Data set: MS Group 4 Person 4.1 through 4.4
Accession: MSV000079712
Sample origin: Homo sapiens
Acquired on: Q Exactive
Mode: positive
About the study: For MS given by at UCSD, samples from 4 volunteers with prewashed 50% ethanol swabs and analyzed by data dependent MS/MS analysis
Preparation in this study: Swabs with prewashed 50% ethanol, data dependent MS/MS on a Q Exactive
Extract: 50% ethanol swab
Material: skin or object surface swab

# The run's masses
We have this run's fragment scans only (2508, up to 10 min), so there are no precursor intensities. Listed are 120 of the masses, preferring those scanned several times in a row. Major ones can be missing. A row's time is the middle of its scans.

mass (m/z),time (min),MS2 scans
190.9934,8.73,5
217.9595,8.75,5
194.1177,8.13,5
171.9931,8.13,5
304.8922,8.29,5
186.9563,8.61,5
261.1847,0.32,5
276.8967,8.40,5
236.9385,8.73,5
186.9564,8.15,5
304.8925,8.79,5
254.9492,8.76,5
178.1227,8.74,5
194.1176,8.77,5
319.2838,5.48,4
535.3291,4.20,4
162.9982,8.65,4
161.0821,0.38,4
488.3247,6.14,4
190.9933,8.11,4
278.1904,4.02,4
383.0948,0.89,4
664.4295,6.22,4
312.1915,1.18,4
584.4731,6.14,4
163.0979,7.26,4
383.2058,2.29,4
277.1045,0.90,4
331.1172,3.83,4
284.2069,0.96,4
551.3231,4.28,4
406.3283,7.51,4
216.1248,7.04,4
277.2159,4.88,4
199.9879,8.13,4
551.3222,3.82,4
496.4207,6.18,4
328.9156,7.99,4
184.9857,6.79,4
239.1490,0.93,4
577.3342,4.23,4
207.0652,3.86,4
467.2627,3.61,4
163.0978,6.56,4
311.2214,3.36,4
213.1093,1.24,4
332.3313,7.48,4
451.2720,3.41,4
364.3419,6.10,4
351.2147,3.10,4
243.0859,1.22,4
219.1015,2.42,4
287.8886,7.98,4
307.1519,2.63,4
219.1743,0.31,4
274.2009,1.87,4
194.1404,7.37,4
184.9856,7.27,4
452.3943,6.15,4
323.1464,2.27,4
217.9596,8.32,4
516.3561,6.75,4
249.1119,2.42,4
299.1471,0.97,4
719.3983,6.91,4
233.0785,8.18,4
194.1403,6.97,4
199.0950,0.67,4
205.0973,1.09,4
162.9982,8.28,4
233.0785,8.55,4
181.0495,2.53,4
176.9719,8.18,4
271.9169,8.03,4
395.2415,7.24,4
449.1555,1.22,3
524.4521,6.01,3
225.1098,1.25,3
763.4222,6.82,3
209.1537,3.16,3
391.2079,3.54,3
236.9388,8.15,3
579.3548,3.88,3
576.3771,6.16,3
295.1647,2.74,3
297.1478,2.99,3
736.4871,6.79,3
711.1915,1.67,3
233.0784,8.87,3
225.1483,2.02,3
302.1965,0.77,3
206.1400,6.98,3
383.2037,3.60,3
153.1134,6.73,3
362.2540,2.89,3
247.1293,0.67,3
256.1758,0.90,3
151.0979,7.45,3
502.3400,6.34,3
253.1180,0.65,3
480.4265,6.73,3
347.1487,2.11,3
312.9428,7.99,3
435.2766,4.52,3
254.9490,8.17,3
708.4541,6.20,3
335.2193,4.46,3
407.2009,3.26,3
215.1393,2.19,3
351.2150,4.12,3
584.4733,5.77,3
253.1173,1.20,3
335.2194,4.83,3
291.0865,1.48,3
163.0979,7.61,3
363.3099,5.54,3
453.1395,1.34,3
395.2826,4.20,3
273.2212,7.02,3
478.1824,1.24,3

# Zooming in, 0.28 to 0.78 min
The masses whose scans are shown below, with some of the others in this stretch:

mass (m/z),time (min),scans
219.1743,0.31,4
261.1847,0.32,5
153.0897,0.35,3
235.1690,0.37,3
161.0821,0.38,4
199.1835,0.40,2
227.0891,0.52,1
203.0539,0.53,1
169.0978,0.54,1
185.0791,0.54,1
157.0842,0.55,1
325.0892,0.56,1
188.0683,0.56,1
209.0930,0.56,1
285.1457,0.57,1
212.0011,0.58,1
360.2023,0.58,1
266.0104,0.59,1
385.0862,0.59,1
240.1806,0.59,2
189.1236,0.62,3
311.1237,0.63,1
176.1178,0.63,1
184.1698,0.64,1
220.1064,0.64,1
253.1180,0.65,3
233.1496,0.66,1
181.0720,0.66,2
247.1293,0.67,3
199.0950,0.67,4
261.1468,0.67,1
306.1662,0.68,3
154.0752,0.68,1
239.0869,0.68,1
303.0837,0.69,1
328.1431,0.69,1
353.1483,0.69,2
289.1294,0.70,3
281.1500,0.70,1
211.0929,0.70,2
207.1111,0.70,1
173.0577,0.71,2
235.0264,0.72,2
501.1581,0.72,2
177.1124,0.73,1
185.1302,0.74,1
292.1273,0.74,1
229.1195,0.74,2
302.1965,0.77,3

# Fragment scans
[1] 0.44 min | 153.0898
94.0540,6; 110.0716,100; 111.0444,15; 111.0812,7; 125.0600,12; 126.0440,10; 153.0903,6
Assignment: Likely formula C9H12O2 ([M+H]+, ion C9H13O2+).

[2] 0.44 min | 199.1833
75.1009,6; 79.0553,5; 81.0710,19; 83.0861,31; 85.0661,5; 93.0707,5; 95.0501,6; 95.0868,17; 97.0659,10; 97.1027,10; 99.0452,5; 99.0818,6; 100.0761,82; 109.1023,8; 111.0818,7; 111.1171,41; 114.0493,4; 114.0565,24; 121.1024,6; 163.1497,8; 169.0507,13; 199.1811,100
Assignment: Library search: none. No formula scored well.

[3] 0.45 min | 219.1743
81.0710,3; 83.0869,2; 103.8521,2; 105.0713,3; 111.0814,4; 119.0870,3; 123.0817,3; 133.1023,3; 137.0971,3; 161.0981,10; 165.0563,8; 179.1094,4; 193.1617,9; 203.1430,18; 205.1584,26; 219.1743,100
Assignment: Tentative composition C15H23O+.
Ranked candidates for C15H24O2 [M+H-H2O]+:
- 3,5-Di-tert-butyl-4-hydroxybenzyl alcohol, CC(C)(C)c1cc(CO)cc(C(C)(C)C)c1O (0.50)
- 2,6-di-tert-butyl-4-methoxyphenol, COc1cc(C(C)(C)C)c(O)c(C(C)(C)C)c1 (0.07)
- 2,5-Di-tert-butyl-4-methoxyphenol, COc1cc(C(C)(C)C)c(O)cc1C(C)(C)C (0.03)
- other (0.40)
Peak assignments:
- m/z 111.0814 C7H11O+
- m/z 137.0971 C9H13O+ loss of C6H10
- m/z 203.1430 C14H19O+ loss of CH4
- m/z 205.1584 C14H21O+ loss of CH2
- m/z 219.1743 precursor

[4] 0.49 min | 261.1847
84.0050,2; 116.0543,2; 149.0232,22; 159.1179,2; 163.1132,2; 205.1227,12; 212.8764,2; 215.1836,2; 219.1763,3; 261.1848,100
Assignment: Tentative composition C17H25O2+. This spectrum alone may not be enough to confirm it.

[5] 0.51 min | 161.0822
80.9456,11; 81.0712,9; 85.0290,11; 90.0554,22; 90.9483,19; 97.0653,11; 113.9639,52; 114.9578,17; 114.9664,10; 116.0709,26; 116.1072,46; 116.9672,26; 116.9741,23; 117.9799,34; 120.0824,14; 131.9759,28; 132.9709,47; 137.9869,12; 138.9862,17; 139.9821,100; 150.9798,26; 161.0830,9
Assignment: Likely inorganic or metal-containing ion. A better scan would help confirm this.

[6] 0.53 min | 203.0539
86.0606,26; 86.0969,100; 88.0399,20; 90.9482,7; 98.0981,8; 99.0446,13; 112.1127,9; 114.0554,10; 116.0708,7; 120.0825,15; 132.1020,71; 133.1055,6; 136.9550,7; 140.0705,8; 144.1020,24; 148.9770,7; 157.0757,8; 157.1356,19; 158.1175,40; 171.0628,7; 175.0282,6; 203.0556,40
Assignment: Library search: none. No formula scored well. Low-mass fragments fit 99.0446 C5H7O2+.

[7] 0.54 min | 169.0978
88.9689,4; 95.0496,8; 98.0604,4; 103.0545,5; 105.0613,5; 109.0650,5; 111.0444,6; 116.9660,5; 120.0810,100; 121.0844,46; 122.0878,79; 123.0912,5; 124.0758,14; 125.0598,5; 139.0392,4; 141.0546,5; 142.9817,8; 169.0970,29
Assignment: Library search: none. No formula scored well. Losses from the precursor: CH3NO to 124.0758. Low-mass fragments fit 124.0758 C7H10NO+, 120.0810 C8H10N+, 111.0444 C6H7O2+, 109.0650 C7H9O+, 95.0496 C6H7O+. Possible markers: 120.0810 (phenylalanine immonium).

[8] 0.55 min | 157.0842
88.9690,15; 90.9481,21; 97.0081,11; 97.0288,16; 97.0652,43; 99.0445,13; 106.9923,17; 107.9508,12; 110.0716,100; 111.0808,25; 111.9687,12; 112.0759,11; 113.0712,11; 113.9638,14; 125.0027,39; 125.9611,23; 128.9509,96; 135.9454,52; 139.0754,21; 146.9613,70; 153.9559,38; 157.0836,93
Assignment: Tentative composition C6H14NaO3+. This spectrum alone may not be enough to confirm it. Much of the strong signal is not assigned to this ion.

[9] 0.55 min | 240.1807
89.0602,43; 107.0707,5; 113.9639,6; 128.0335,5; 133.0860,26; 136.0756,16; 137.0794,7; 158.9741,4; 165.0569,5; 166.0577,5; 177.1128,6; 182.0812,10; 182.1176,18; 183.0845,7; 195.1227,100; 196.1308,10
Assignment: Likely formula C10H22O5 ([M+NH4]+, ion C10H26NO5+). A better scan would help confirm this.
Ranked candidates for C10H22O5 [M+NH4]+:
- 3,6,9,12-Tetraoxatetradecan-1-ol, CCOCCOCCOCCOCCO (0.27)
- other (0.73)
Peak assignments:
- m/z 89.0602 C4H9O2+
- m/z 107.0707 C4H11O3+
- m/z 177.1128 C8H17O4+
- m/z 195.1227 C8H19O5+ loss of C2H7N

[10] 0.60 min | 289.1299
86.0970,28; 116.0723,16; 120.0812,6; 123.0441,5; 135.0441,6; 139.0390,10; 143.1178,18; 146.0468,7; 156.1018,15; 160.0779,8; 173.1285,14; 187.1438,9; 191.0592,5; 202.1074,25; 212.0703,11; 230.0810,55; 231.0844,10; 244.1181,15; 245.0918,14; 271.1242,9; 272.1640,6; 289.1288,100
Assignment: Ion formula C14H17N4O3+; adduct and structure open. A better scan would help confirm this.
Peak assignments:
- m/z 86.0970 C5H12N+
- m/z 120.0812 C8H10N+
- m/z 123.0441 C7H7O2+
- m/z 135.0441 C8H7O2+
- m/z 139.0390 C7H7O3+
- m/z 146.0468 C8H6N2O+•
- m/z 156.1018 C8H14NO2+
- m/z 212.0703 C13H10NO2+ loss of CH7N3O
- m/z 230.0810 C13H12NO3+ loss of CH5N3
- m/z 245.0918 C13H13N2O3+ loss of CH4N2
- m/z 289.1288 precursor

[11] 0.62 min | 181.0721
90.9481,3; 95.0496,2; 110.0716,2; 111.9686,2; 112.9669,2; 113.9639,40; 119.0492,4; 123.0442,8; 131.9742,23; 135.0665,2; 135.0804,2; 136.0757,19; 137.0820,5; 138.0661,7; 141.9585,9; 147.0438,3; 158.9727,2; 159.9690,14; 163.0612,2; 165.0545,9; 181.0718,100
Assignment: Ion formula C7H9N4O2+; adduct and structure open.

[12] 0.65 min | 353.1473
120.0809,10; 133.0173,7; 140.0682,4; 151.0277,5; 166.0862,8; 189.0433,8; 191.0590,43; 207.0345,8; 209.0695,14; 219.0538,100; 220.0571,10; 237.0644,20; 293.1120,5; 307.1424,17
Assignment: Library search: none. No formula scored well. Losses from the precursor: CH2O2 to 307.1424. Low-mass fragments fit 120.0809 C8H10N+.

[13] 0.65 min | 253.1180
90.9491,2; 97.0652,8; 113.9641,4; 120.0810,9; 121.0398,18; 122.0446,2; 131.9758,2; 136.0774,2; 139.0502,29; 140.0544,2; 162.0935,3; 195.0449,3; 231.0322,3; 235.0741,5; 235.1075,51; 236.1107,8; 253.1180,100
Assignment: Tentative composition C12H17N2O4+.
Peak assignments:
- m/z 97.0652 C6H9O+
- m/z 120.0810 C8H10N+
- m/z 121.0398 C6H5N2O+
- m/z 139.0502 C6H7N2O2+
- m/z 235.1075 C12H15N2O3+ loss of H2O
- m/z 253.1180 precursor

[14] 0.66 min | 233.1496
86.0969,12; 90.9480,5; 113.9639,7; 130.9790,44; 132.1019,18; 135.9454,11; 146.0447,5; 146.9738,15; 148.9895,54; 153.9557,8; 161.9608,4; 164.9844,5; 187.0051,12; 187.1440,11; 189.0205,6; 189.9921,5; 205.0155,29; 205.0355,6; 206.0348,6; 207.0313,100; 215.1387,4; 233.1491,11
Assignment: Ion formula C10H21N2O4+; adduct and structure open. A better scan would help confirm this. Much of the strong signal is not assigned to this ion.

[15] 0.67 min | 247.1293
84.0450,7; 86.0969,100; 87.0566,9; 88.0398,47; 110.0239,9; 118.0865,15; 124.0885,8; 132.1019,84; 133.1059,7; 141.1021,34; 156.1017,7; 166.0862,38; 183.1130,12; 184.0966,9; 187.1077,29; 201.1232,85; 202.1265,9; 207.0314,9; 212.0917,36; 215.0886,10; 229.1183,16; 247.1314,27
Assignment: Likely formula C10H18N2O5 ([M+H]+, ion C10H19N2O5+).
Peak assignments:
- m/z 84.0450 C4H6NO+
- m/z 86.0969 C5H12N+
- m/z 88.0398 C3H6NO2+
- m/z 110.0239 C5H4NO2+
- m/z 118.0865 C5H12NO2+
- m/z 132.1019 C6H14NO2+
- m/z 141.1021 C7H13N2O+
- m/z 156.1017 C8H14NO2+ loss of C2H5NO3
- m/z 166.0862 C9H12NO2+
- m/z 183.1130 C9H15N2O2+ loss of CH2O2 + H2O
- m/z 184.0966 C9H14NO3+ loss of CH5NO2
- m/z 187.1077 C8H15N2O3+ loss of C2H4O2
- m/z 201.1232 C9H17N2O3+ loss of CH2O2
- m/z 212.0917 C10H14NO4+ loss of H2O + NH3
- m/z 229.1183 C10H17N2O4+ loss of H2O
- m/z 247.1314 precursor

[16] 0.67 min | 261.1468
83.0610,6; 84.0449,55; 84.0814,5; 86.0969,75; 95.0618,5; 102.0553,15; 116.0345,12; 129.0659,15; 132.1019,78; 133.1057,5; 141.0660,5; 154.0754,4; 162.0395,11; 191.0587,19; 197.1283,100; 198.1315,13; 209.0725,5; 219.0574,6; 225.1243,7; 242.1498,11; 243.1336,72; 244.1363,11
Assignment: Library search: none. No formula scored well. Low-mass fragments fit 102.0553 C4H8NO2+, 86.0969 C5H12N+, 84.0814 C5H10N+, 84.0449 C4H6NO+, 83.0610 C4H7N2+. Possible markers: 86.0969 (leucine or isoleucine immonium), 84.0449 (glutamate or glutamine fragment).

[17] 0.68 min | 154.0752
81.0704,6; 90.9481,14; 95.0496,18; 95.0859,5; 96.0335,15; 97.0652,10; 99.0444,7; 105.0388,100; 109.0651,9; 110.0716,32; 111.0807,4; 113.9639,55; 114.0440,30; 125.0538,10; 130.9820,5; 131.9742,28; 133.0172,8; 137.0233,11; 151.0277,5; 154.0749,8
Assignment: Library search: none. No formula scored well. Low-mass fragments fit 109.0651 C7H9O+, 99.0444 C5H7O2+, 97.0652 C6H9O+, 95.0496 C6H7O+, 81.0704 C6H9+.

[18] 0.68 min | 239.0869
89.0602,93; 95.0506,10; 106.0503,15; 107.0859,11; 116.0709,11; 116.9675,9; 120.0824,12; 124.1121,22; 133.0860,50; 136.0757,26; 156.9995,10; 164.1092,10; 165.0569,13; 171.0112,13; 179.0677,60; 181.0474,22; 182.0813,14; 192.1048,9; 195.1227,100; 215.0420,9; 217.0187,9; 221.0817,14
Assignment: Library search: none. No formula scored well. Low-mass fragments fit 124.1121 C8H14N+, 107.0859 C8H11+, 106.0503 C3H8NO3+.

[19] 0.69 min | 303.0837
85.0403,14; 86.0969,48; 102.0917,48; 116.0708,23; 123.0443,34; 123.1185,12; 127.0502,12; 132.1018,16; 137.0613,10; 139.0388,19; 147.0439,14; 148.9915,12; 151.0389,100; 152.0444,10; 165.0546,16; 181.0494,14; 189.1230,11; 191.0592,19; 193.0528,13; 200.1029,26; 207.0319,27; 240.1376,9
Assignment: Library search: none. No formula scored well. Low-mass fragments fit 127.0502 C5H7N2O2+, 123.0443 C7H7O2+, 116.0708 C5H10NO2+, 102.0917 C5H12NO+, 86.0969 C5H12N+, 85.0403 C3H5N2O+. Possible markers: 86.0969 (leucine or isoleucine immonium).

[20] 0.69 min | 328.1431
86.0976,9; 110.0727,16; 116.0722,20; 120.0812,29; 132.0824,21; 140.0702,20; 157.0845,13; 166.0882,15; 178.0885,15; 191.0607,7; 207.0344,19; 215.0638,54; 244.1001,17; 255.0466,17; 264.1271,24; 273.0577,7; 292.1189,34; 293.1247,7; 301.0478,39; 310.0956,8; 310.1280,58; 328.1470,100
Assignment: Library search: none. No formula scored well. Losses from the precursor: CH2O2 + H2O to 264.1271. Low-mass fragments fit 120.0812 C8H10N+. Possible markers: 120.0812 (phenylalanine immonium).

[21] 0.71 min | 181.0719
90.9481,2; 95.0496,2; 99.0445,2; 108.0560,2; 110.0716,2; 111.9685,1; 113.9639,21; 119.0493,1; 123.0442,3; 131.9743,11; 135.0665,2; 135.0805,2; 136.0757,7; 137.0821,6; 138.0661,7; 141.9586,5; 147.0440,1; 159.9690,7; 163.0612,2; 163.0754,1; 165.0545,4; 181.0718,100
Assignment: Ion formula C7H9N4O2+; adduct and structure open.

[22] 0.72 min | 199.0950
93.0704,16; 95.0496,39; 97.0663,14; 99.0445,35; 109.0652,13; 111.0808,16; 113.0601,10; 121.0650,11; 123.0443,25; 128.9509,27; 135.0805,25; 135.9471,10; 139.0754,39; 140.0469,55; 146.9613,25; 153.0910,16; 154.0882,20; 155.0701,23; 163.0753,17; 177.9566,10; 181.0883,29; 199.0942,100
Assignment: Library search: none. No formula scored well. Low-mass fragments fit 135.0805 C9H11O+, 123.0443 C7H7O2+, 121.0650 C8H9O+, 113.0601 C6H9O2+, 111.0808 C7H11O+, 109.0652 C7H9O+, 99.0445 C5H7O2+, 95.0496 C6H7O+, 93.0704 C7H9+.

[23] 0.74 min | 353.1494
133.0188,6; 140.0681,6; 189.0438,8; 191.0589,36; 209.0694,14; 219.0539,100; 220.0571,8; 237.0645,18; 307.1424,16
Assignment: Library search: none. Formula candidates: C12H25N4O6S+ 0.26.

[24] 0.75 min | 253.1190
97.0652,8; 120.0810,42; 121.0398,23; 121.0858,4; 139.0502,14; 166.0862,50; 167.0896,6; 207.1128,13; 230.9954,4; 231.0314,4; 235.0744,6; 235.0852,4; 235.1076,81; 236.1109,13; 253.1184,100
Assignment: Likely formula C12H16N2O4 ([M+H]+, ion C12H17N2O4+).
Peak assignments:
- m/z 97.0652 C6H9O+
- m/z 120.0810 C8H10N+
- m/z 121.0398 C6H5N2O+
- m/z 139.0502 C6H7N2O2+
- m/z 166.0862 C9H12NO2+ loss of C3H5NO2
- m/z 207.1128 C11H15N2O2+ loss of CH2O2
- m/z 235.1076 C12H15N2O3+ loss of H2O
- m/z 253.1184 precursor

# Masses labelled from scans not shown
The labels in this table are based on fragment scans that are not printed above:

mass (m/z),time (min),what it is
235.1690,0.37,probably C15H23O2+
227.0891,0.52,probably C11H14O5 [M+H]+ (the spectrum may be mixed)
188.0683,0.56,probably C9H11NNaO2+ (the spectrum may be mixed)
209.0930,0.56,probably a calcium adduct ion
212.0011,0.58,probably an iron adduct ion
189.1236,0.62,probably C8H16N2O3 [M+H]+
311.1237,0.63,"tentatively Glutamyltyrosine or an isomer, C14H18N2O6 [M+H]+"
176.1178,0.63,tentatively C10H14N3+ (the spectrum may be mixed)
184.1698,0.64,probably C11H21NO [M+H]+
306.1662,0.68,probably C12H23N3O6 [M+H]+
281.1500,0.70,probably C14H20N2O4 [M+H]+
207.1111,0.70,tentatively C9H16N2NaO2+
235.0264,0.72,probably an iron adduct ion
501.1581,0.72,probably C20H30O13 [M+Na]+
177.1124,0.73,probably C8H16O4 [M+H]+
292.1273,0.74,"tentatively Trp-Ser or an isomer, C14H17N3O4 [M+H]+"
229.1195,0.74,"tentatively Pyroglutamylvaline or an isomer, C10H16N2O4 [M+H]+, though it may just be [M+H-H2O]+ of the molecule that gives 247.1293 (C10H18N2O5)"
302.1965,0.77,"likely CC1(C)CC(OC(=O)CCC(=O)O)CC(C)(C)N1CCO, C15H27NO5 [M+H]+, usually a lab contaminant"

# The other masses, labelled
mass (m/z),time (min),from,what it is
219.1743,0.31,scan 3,tentatively C15H23O+
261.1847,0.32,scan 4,tentatively C17H25O2+
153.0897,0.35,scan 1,probably C9H12O2 [M+H]+
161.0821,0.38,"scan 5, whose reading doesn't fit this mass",unassigned
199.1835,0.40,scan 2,unassigned
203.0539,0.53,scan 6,unassigned
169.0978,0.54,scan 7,unassigned
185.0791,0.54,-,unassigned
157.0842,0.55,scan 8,tentatively C6H14NaO3+ (the spectrum may be mixed)
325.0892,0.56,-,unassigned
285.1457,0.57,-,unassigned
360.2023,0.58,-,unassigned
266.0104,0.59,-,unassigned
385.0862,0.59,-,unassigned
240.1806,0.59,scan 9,probably C10H22O5 [M+NH4]+
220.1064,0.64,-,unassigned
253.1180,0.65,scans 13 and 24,probably C12H16N2O4 [M+H]+
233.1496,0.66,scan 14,probably C10H21N2O4+ (the spectrum may be mixed)
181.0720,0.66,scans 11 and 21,probably C7H9N4O2+
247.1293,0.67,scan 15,probably C10H18N2O5 [M+H]+
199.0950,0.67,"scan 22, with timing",probably [M+Na]+ of the molecule that gives 177.1124 (C8H16O4)
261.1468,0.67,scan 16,unassigned
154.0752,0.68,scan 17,unassigned
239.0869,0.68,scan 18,unassigned
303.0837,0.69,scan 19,unassigned
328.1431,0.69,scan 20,unassigned
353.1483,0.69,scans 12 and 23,unassigned
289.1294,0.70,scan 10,probably C14H17N4O3+
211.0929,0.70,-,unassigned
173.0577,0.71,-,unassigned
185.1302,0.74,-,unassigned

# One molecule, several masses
- At 0.73 min, 2 masses probably come from one molecule, C8H16O4: 177.1124 [M+H]+ and 199.0950 [M+Na]+.